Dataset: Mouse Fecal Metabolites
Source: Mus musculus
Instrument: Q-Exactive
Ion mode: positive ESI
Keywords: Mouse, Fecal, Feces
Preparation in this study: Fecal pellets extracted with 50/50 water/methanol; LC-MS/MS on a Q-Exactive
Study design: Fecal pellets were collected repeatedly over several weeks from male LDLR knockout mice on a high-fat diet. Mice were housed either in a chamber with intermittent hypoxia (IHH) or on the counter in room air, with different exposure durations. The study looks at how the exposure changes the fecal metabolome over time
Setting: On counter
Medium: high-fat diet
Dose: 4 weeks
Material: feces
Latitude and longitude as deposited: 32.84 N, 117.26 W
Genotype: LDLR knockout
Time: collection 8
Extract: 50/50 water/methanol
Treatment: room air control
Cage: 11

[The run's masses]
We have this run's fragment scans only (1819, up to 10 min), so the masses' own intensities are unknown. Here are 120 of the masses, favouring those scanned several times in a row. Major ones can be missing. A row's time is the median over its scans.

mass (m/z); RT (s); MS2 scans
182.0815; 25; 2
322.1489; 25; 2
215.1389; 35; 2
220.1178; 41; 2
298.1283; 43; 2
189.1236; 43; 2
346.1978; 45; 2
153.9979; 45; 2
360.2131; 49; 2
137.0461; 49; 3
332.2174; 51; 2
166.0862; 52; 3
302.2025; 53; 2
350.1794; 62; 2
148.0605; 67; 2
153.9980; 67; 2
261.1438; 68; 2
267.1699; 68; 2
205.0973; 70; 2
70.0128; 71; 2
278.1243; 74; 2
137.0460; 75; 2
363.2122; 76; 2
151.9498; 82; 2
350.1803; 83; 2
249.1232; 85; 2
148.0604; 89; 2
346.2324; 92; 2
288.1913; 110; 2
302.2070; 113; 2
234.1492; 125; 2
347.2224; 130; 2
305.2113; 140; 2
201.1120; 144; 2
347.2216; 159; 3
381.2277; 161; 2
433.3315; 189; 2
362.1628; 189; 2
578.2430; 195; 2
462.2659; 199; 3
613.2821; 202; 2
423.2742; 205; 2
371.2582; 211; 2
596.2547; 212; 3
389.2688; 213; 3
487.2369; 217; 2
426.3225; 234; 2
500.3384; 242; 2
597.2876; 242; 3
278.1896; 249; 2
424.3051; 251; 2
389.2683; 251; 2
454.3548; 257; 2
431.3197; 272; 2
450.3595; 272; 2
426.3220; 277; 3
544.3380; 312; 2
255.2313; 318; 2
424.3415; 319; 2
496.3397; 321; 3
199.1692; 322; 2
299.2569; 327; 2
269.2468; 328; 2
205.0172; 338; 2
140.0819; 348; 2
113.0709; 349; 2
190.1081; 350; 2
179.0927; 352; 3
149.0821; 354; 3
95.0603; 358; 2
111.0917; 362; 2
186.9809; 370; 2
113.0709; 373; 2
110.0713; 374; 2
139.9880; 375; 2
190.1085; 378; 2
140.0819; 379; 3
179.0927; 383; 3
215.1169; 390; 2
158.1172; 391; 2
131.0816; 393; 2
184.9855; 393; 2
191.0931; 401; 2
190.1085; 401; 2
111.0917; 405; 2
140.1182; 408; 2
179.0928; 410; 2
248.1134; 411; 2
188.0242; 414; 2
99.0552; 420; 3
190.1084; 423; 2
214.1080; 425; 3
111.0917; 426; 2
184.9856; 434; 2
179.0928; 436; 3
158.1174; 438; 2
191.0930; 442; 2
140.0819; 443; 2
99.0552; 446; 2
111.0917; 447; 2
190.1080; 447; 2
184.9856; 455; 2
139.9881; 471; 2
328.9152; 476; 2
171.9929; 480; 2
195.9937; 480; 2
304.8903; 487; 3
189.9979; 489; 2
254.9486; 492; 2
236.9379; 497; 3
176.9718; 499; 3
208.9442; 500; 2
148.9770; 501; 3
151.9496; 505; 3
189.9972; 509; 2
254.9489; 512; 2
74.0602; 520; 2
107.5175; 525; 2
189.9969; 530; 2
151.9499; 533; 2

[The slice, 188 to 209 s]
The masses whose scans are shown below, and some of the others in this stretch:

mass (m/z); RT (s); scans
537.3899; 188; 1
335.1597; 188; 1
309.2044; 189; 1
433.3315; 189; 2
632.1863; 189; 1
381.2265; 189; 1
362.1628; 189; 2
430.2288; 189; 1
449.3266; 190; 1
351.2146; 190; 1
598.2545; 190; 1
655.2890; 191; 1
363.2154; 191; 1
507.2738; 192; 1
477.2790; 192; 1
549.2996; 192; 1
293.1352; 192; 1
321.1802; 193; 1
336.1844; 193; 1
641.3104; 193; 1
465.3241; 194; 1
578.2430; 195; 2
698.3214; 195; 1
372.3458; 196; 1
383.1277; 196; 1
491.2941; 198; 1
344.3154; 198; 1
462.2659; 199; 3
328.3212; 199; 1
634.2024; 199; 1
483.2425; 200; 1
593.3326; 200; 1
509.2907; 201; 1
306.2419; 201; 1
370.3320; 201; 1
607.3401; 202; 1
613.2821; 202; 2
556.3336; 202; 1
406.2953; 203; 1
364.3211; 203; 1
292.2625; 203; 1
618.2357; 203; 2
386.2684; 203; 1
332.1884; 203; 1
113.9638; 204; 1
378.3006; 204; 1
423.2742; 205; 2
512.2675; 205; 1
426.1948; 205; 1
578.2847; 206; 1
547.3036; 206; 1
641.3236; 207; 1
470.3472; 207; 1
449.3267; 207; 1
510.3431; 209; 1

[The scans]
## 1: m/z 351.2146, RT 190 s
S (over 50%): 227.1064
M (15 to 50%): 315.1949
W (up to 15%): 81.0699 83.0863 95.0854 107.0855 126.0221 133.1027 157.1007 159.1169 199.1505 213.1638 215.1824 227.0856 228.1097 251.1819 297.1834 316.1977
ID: Tentative composition C20H31O5+. This scan alone may not settle the call. Some main peaks are unassigned, so the spectrum may be mixed.

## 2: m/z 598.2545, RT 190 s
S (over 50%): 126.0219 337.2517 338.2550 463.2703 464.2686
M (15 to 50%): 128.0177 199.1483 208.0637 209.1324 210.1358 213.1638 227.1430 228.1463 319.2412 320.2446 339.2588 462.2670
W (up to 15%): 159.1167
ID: Small ions: 159.1167 C12H15+.

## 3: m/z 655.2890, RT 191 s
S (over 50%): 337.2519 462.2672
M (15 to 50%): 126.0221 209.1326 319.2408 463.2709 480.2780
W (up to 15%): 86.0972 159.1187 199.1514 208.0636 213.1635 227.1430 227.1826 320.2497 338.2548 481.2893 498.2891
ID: Likely formula C28H47NO11S2 ([M+NH4]+, ion C28H51N2O11S2+). Confidence 0.75.
Peaks:
227.1826: C14H27S+
227.1430: C16H19O+
213.1635: C16H21+
208.0636: C7H14NO4S+
199.1514: C12H23S+
126.0221: C2H8NO3S+
86.0972: C5H12N+

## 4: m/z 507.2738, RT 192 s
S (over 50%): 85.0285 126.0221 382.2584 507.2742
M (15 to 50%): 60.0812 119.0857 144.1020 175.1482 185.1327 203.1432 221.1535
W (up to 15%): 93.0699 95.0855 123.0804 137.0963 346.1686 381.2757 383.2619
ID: Likely formula C23H42N2O8S ([M+H]+, ion C23H43N2O8S+). Confidence 0.78.
Peaks:
507.2742: C23H43N2O8S+ precursor
382.2584: C21H36NO5+
381.2757: C21H37N2O4+
346.1686: C16H28NO5S+
221.1535: C14H21O2+
203.1432: C14H19O+
185.1327: C14H17+
175.1482: C13H19+
144.1020: C7H14NO2+
137.0963: C9H13O+
126.0221: C2H8NO3S+
123.0804: C8H11O+
119.0857: C9H11+
95.0855: C7H11+
93.0699: C7H9+
85.0285: C4H5O2+
60.0812: C3H10N+
Candidates for C23H42N2O8S [M+H]+, with the chance of each:
C[N+](C)(C)CC(CC(=O)[O-])OC(=O)CCCCCCCC=CCCCC(=O)NCCS(=O)(=O)O (in silico): 0.11
other: 0.89

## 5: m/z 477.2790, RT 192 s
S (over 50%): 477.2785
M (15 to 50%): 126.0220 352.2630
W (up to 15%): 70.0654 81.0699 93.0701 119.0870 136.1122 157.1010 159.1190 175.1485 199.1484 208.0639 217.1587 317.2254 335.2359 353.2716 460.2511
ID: Losses from the precursor: NH3 to 460.2511. Small ions: 157.1010 C12H13+, 136.1122 C9H14N+, 93.0701 C7H9+, 81.0699 C6H9+, 70.0654 C4H8N+. Often a marker: 70.0654 (proline immonium); isomers are possible. Candidate ion formulas, none certain: C26H41N2O4S+ 0.35. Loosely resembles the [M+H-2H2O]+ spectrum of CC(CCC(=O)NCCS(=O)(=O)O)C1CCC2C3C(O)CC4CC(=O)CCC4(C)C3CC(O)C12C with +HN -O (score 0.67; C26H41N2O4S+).

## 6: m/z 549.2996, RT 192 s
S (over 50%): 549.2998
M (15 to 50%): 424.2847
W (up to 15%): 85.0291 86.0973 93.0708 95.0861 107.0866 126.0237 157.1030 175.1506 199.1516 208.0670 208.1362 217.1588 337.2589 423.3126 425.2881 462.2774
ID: Small ions: 93.0708 C7H9+, 86.0973 C5H12N+. Candidate ion formulas, none certain: C29H45N2O6S+ 0.16.

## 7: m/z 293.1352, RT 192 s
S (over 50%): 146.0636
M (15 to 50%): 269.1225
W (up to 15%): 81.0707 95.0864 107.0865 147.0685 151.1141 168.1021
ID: Composition C14H22NaO5+; not identified further. This scan alone may not settle the call. Some main peaks are unassigned, so the spectrum may be mixed.

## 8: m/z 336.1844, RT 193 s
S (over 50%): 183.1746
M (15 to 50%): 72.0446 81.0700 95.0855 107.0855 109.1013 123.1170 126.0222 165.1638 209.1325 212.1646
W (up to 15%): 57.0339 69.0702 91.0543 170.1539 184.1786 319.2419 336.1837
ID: Small ions: 165.1638 C12H21+, 123.1170 C9H15+, 109.1013 C8H13+, 107.0855 C8H11+, 95.0855 C7H11+, 91.0543 C7H7+, 81.0700 C6H9+, 72.0446 C3H6NO+, 69.0702 C5H9+, 57.0339 C3H5O+.

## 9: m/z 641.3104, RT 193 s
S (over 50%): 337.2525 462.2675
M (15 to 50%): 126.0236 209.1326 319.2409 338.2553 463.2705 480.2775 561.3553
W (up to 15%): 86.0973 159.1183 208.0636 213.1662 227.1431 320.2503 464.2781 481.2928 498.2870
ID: Losses from the precursor: SO3 to 561.3553. Small ions: 86.0973 C5H12N+.

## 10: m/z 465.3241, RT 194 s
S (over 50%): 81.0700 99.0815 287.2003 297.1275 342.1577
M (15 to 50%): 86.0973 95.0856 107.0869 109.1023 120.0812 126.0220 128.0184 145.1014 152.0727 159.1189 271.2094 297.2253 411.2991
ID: Small ions: 145.1014 C11H13+, 120.0812 C8H10N+, 95.0856 C7H11+, 86.0973 C5H12N+, 81.0700 C6H9+. Often a marker: 120.0812 (phenylalanine immonium), 86.0973 (leucine or isoleucine immonium); isomers are possible.

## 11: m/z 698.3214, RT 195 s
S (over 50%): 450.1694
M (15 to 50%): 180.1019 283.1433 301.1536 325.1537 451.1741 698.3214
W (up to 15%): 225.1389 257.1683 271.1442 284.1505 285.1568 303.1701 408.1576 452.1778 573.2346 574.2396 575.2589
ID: Likely formula C35H47N5O8S ([M+H]+, ion C35H48N5O8S+). Confidence 0.85. Likely class: Tetrapyrroles and derivatives.
Peaks:
698.3214: C35H48N5O8S+ precursor
575.2589: C33H39N2O5S+
574.2396: C32H36N3O5S+
573.2346: C28H37N4O7S+
450.1694: C21H28N3O6S+
303.1701: C17H23N2O3+
285.1568: C12H21N4O4+
257.1683: C13H25N2OS+
180.1019: C10H14NO2+

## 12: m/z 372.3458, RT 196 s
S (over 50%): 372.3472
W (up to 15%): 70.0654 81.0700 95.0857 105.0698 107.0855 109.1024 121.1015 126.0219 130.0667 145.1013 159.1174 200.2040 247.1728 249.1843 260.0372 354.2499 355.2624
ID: Tentative composition C22H46NO3+. This scan alone may not settle the call.

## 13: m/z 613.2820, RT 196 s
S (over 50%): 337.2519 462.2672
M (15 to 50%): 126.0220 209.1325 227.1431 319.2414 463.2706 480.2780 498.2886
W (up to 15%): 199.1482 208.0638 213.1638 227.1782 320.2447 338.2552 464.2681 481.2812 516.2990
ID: Tentatively 3-Sulfocholyltaurine, CC(CCC(=O)NCCS(=O)(=O)O)C1CCC2C3C(O)CC4CC(OS(=O)(=O)O)CCC4(C)C3CC(O)C12C or a related isomer (C26H45NO10S2, [M+NH4]+). Confidence 0.52.
Peaks:
516.2990: C26H46NO7S+ (loss of H3NO3S)
480.2780: C22H42NO10+
464.2681: C22H42NO7S+
462.2672: C22H40NO9+
227.1782: C17H23+
227.1431: C16H19O+
213.1638: C16H21+
208.0638: C7H14NO4S+
199.1482: C15H19+
126.0220: C2H8NO3S+
Candidates for C26H45NO10S2 [M+NH4]+, with the chance of each:
3-Sulfocholyltaurine, CC(CCC(=O)NCCS(=O)(=O)O)C1CCC2C3C(O)CC4CC(OS(=O)(=O)O)CCC4(C)C3CC(O)C12C: 0.28
CC(CCC(=O)NCCS(=O)(=O)O)C1CCC2C3C(OS(=O)(=O)O)CC4CC(O)CCC4(C)C3CC(O)C12C: 0.14
CC(CCC(=O)NCCS(=O)(=O)O)C1CCC2C3C(O)CC4CC(O)CCC4(C)C3CC(OS(=O)(=O)O)C12C (in silico): 0.03
other: 0.55

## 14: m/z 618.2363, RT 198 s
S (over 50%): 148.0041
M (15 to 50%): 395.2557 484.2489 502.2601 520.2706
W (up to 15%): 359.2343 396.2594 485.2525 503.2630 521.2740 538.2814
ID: Elutes with scan 13, and the two masses fit one molecule, C26H45NO10S2, as [M+NH4]+ there and [M+Na]+ here. Tentatively 3-Sulfocholyltaurine, CC(CCC(=O)NCCS(=O)(=O)O)C1CCC2C3C(O)CC4CC(OS(=O)(=O)O)CCC4(C)C3CC(O)C12C or a related isomer (C26H45NO10S2, [M+Na]+). Confidence 0.52.
Peaks:
538.2814: C26H45NNaO7S+ (loss of SO3)
520.2706: C26H43NNaO6S+ (loss of H2O4S)
148.0041: C2H7NNaO3S+
Candidates for C26H45NO10S2 [M+Na]+, with the chance of each:
3-Sulfocholyltaurine, CC(CCC(=O)NCCS(=O)(=O)O)C1CCC2C3C(O)CC4CC(OS(=O)(=O)O)CCC4(C)C3CC(O)C12C: 0.14
CC(CCC(=O)NCCS(=O)(=O)O)C1CCC2C3C(OS(=O)(=O)O)CC4CC(O)CCC4(C)C3CC(O)C12C: 0.09
CC(CCC(=O)NCCS(=O)(=O)O)C1CCC2C3C(OS(=O)(=O)O)C(O)C4CC(O)CCC4(C)C3CCC12C: 0.07
other: 0.70

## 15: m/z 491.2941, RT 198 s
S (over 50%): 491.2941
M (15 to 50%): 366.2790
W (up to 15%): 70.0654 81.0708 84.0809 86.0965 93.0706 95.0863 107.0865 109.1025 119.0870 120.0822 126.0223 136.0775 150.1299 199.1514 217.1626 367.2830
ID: Small ions: 95.0863 C7H11+, 86.0965 C5H12N+, 84.0809 C5H10N+, 81.0708 C6H9+, 70.0654 C4H8N+. Often a marker: 84.0809 (lysine or pipecolate immonium), 70.0654 (proline immonium); isomers are possible.

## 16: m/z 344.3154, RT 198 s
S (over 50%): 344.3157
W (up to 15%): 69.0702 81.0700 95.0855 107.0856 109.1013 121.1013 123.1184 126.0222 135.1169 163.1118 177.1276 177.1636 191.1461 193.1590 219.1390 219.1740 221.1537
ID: Small ions: 135.1169 C10H15+, 121.1013 C9H13+, 109.1013 C8H13+, 107.0856 C8H11+, 95.0855 C7H11+, 81.0700 C6H9+, 69.0702 C5H9+.

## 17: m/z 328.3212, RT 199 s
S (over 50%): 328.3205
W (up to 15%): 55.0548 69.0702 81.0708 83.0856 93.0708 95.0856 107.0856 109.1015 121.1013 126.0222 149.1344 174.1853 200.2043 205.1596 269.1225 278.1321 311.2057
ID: Small ions: 174.1853 C10H24NO+, 121.1013 C9H13+, 109.1015 C8H13+, 107.0856 C8H11+, 95.0856 C7H11+, 93.0708 C7H9+, 83.0856 C6H11+, 81.0708 C6H9+, 69.0702 C5H9+, 55.0548 C4H7+.

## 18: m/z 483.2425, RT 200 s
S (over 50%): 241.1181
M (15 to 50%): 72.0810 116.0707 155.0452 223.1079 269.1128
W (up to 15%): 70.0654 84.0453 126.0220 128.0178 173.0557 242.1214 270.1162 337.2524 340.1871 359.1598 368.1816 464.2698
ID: Small ions: 155.0452 C6H7N2O3+, 116.0707 C5H10NO2+, 84.0453 C4H6NO+, 72.0810 C4H10N+, 70.0654 C4H8N+.

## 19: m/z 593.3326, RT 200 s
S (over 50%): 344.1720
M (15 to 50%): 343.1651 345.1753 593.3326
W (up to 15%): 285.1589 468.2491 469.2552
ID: Likely formula C33H44N4O6 ([M+H]+, ion C33H45N4O6+). Confidence 0.74.
Peaks:
593.3326: C33H45N4O6+ precursor
468.2491: C26H34N3O5+
344.1720: C19H24N2O4+•
343.1651: C19H23N2O4+
285.1589: C17H21N2O2+
Candidates for C33H44N4O6 [M+H]+, with the chance of each:
CCC1=C(C)C(Cc2[nH]c(C=C3N=C(CC4NC(=O)C(C)C4CC)C(C)=C3CCC(=O)O)c(CCC(=O)O)c2C)NC1=O (in silico): 0.16
other: 0.84

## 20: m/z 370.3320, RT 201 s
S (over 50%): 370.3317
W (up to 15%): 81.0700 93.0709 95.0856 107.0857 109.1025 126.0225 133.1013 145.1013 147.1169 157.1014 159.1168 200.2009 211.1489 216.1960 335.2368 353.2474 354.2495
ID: Composition C22H44NO3+; not identified further. This scan alone may not settle the call. Confidence 0.93.
Peaks:
370.3317: C22H44NO3+ precursor
216.1960: C12H26NO2+
200.2009: C12H26NO+
159.1168: C12H15+
157.1014: C12H13+
147.1169: C11H15+
145.1013: C11H13+
133.1013: C10H13+
107.0857: C8H11+
95.0856: C7H11+
93.0709: C7H9+
81.0700: C6H9+

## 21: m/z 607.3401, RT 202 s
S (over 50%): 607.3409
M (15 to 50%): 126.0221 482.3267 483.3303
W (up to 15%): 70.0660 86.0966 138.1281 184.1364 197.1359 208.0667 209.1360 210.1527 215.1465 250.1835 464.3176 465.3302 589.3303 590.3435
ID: Losses from the precursor: H2O to 589.3303. Small ions: 138.1281 C9H16N+, 86.0966 C5H12N+, 70.0660 C4H8N+.

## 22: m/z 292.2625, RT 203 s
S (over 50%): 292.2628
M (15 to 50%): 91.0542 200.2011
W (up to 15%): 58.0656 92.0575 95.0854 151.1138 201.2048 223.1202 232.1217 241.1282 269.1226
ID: Likely formula C19H34NO ([M]+, ion C19H34NO+). Confidence 0.94.
Peaks:
292.2628: C19H34NO+ precursor
200.2011: C12H26NO+ (loss of C7H8)
95.0854: C7H11+
91.0542: C7H7+
58.0656: C3H8N+
Candidates for C19H34NO [M]+, with the chance of each:
C[N+](C)(CCCCCCCCCCO)Cc1ccccc1 (in silico): 0.22
other: 0.78

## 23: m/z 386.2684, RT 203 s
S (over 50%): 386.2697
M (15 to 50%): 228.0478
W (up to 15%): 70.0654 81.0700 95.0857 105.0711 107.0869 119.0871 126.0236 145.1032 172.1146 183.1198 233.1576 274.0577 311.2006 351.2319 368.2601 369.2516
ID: Tentative composition C24H36NO3+. This scan alone may not settle the call.

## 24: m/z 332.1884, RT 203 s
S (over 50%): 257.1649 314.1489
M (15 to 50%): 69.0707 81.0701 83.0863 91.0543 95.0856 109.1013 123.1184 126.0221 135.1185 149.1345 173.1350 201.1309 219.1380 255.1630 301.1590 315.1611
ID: Tentative composition C16H30NO4S+. This scan alone may not settle the call. Confidence 0.86.
Peaks:
315.1611: C16H27O4S+ (loss of NH3)
219.1380: C14H19O2+
201.1309: C11H21OS+
173.1350: C10H21S+
109.1013: C8H13+
95.0856: C7H11+
91.0543: C7H7+
83.0863: C6H11+
81.0701: C6H9+
69.0707: C5H9+

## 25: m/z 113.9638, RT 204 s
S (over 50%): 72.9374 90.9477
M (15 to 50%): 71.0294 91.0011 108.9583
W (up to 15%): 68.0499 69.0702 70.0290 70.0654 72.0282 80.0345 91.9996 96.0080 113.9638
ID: Probably not a sample metabolite as such: iron adduct ion, FeC2H4NO+. Confidence 0.97.

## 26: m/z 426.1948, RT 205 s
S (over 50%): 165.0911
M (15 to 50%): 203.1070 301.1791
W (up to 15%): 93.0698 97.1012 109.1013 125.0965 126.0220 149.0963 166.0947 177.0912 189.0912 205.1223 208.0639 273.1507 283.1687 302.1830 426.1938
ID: Likely formula C21H31NO6S ([M+H]+, ion C21H32NO6S+). Confidence 0.83.
Peaks:
426.1938: C21H32NO6S+ precursor
301.1791: C19H25O3+
283.1687: C19H23O2+
273.1507: C14H25O3S+
208.0639: C7H14NO4S+
205.1223: C13H17O2+
203.1070: C13H15O2+
189.0912: C12H13O2+
177.0912: C11H13O2+
165.0911: C10H13O2+
149.0963: C10H13O+
126.0220: C2H8NO3S+
125.0965: C8H13O+
109.1013: C8H13+
97.1012: C7H13+
93.0698: C7H9+

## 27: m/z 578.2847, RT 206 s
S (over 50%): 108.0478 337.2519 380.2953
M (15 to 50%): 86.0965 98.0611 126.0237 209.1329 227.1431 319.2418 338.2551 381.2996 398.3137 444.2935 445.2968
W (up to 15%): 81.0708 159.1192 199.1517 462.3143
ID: Tentative composition C27H48NO8S2+. Confidence 0.66.
Peaks:
445.2968: C24H45O5S+
444.2935: C23H42NO7+
380.2953: C26H38NO+
337.2519: C24H33O+
319.2418: C24H31+
227.1431: C16H19O+
209.1329: C16H17+
199.1517: C12H23S+
159.1192: C9H19S+
108.0478: C3H10NOS+
86.0965: C5H12N+
81.0708: C6H9+

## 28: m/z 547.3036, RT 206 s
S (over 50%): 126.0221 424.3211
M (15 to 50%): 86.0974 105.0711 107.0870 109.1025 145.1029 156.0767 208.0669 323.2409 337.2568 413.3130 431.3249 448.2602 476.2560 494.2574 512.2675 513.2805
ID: Tentative composition C26H47N2O8S+. Confidence 0.56.
Peaks:
512.2675: C26H42NO7S+ (loss of H2O + NH3)
494.2574: C26H40NO6S+ (loss of 2 H2O + NH3)
476.2560: C22H40N2O7S+•
208.0669: C10H12N2OS+•
126.0221: C2H8NO3S+
Candidates for C26H43NO8S [M+NH4]+, with the chance of each:
CC(CCC(=O)NCCS(=O)(=O)O)C1CCC2C3C(O)C(O)C4CC(=O)CCC4(C)C3CC(O)C12C: 0.15
other: 0.85

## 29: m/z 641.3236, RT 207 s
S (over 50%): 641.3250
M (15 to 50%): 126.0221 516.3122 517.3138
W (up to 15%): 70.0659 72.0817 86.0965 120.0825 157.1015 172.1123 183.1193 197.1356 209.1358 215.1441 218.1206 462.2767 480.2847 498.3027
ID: Small ions: 172.1123 C12H14N+, 157.1015 C12H13+, 86.0965 C5H12N+, 72.0817 C4H10N+, 70.0659 C4H8N+. Often a marker: 86.0965 (leucine or isoleucine immonium); isomers are possible.

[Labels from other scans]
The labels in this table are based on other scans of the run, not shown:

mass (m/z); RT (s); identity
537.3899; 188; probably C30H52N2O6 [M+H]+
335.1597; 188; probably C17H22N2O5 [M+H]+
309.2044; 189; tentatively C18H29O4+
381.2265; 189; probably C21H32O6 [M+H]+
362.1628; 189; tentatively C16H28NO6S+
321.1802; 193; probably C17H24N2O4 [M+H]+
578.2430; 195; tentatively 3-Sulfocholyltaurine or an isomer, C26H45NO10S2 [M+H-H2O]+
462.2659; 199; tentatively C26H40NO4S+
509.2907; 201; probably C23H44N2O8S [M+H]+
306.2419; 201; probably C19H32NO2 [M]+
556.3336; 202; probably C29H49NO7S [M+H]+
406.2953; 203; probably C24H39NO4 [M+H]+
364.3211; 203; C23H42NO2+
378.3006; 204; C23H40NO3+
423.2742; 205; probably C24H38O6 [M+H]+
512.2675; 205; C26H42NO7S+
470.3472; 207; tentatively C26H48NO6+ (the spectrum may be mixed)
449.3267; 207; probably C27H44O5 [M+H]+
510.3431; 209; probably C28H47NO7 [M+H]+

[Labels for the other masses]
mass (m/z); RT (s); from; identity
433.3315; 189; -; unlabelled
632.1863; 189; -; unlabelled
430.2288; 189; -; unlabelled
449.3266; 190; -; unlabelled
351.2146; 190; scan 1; tentatively C20H31O5+ (the spectrum may be mixed)
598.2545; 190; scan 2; unlabelled
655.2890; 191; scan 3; probably C28H47NO11S2 [M+NH4]+
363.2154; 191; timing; probably [M+H-H2O]+ of the molecule that gives 381.2265 (C21H32O6)
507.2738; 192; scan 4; probably C23H42N2O8S [M+H]+
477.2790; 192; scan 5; unlabelled
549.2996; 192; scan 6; unlabelled
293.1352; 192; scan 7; probably C14H22NaO5+ (the spectrum may be mixed)
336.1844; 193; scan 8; unlabelled
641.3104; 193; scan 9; unlabelled
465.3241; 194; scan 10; unlabelled
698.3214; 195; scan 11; probably C35H47N5O8S [M+H]+
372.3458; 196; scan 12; tentatively C22H46NO3+
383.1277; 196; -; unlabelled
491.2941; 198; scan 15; unlabelled
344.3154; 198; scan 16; unlabelled
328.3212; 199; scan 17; unlabelled
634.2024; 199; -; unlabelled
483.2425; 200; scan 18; unlabelled
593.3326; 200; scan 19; probably C33H44N4O6 [M+H]+
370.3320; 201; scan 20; probably C22H44NO3+
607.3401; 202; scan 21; unlabelled
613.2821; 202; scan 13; tentatively 3-Sulfocholyltaurine or an isomer, C26H45NO10S2 [M+NH4]+
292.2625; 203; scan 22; probably C19H34NO [M]+
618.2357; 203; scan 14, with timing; probably [M+Na]+ of the molecule that gives 613.2821 (tentatively 3-Sulfocholyltaurine or an isomer)
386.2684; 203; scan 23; tentatively C24H36NO3+
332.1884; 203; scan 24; tentatively C16H30NO4S+
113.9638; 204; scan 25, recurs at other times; probably an iron adduct ion (perhaps background, or a peak's tail)
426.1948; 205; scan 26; probably C21H31NO6S [M+H]+
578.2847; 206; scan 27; tentatively C27H48NO8S2+
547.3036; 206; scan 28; tentatively C26H47N2O8S+
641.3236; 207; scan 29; unlabelled

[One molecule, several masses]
- At 189 s, 2 masses probably come from one molecule, C21H32O6: 381.2265 [M+H]+ and 363.2154 [M+H-H2O]+.
- At 202 s, 2 masses probably come from one molecule, tentatively 3-Sulfocholyltaurine or an isomer (C26H45NO10S2): 613.2821 [M+NH4]+ and 618.2357 [M+Na]+.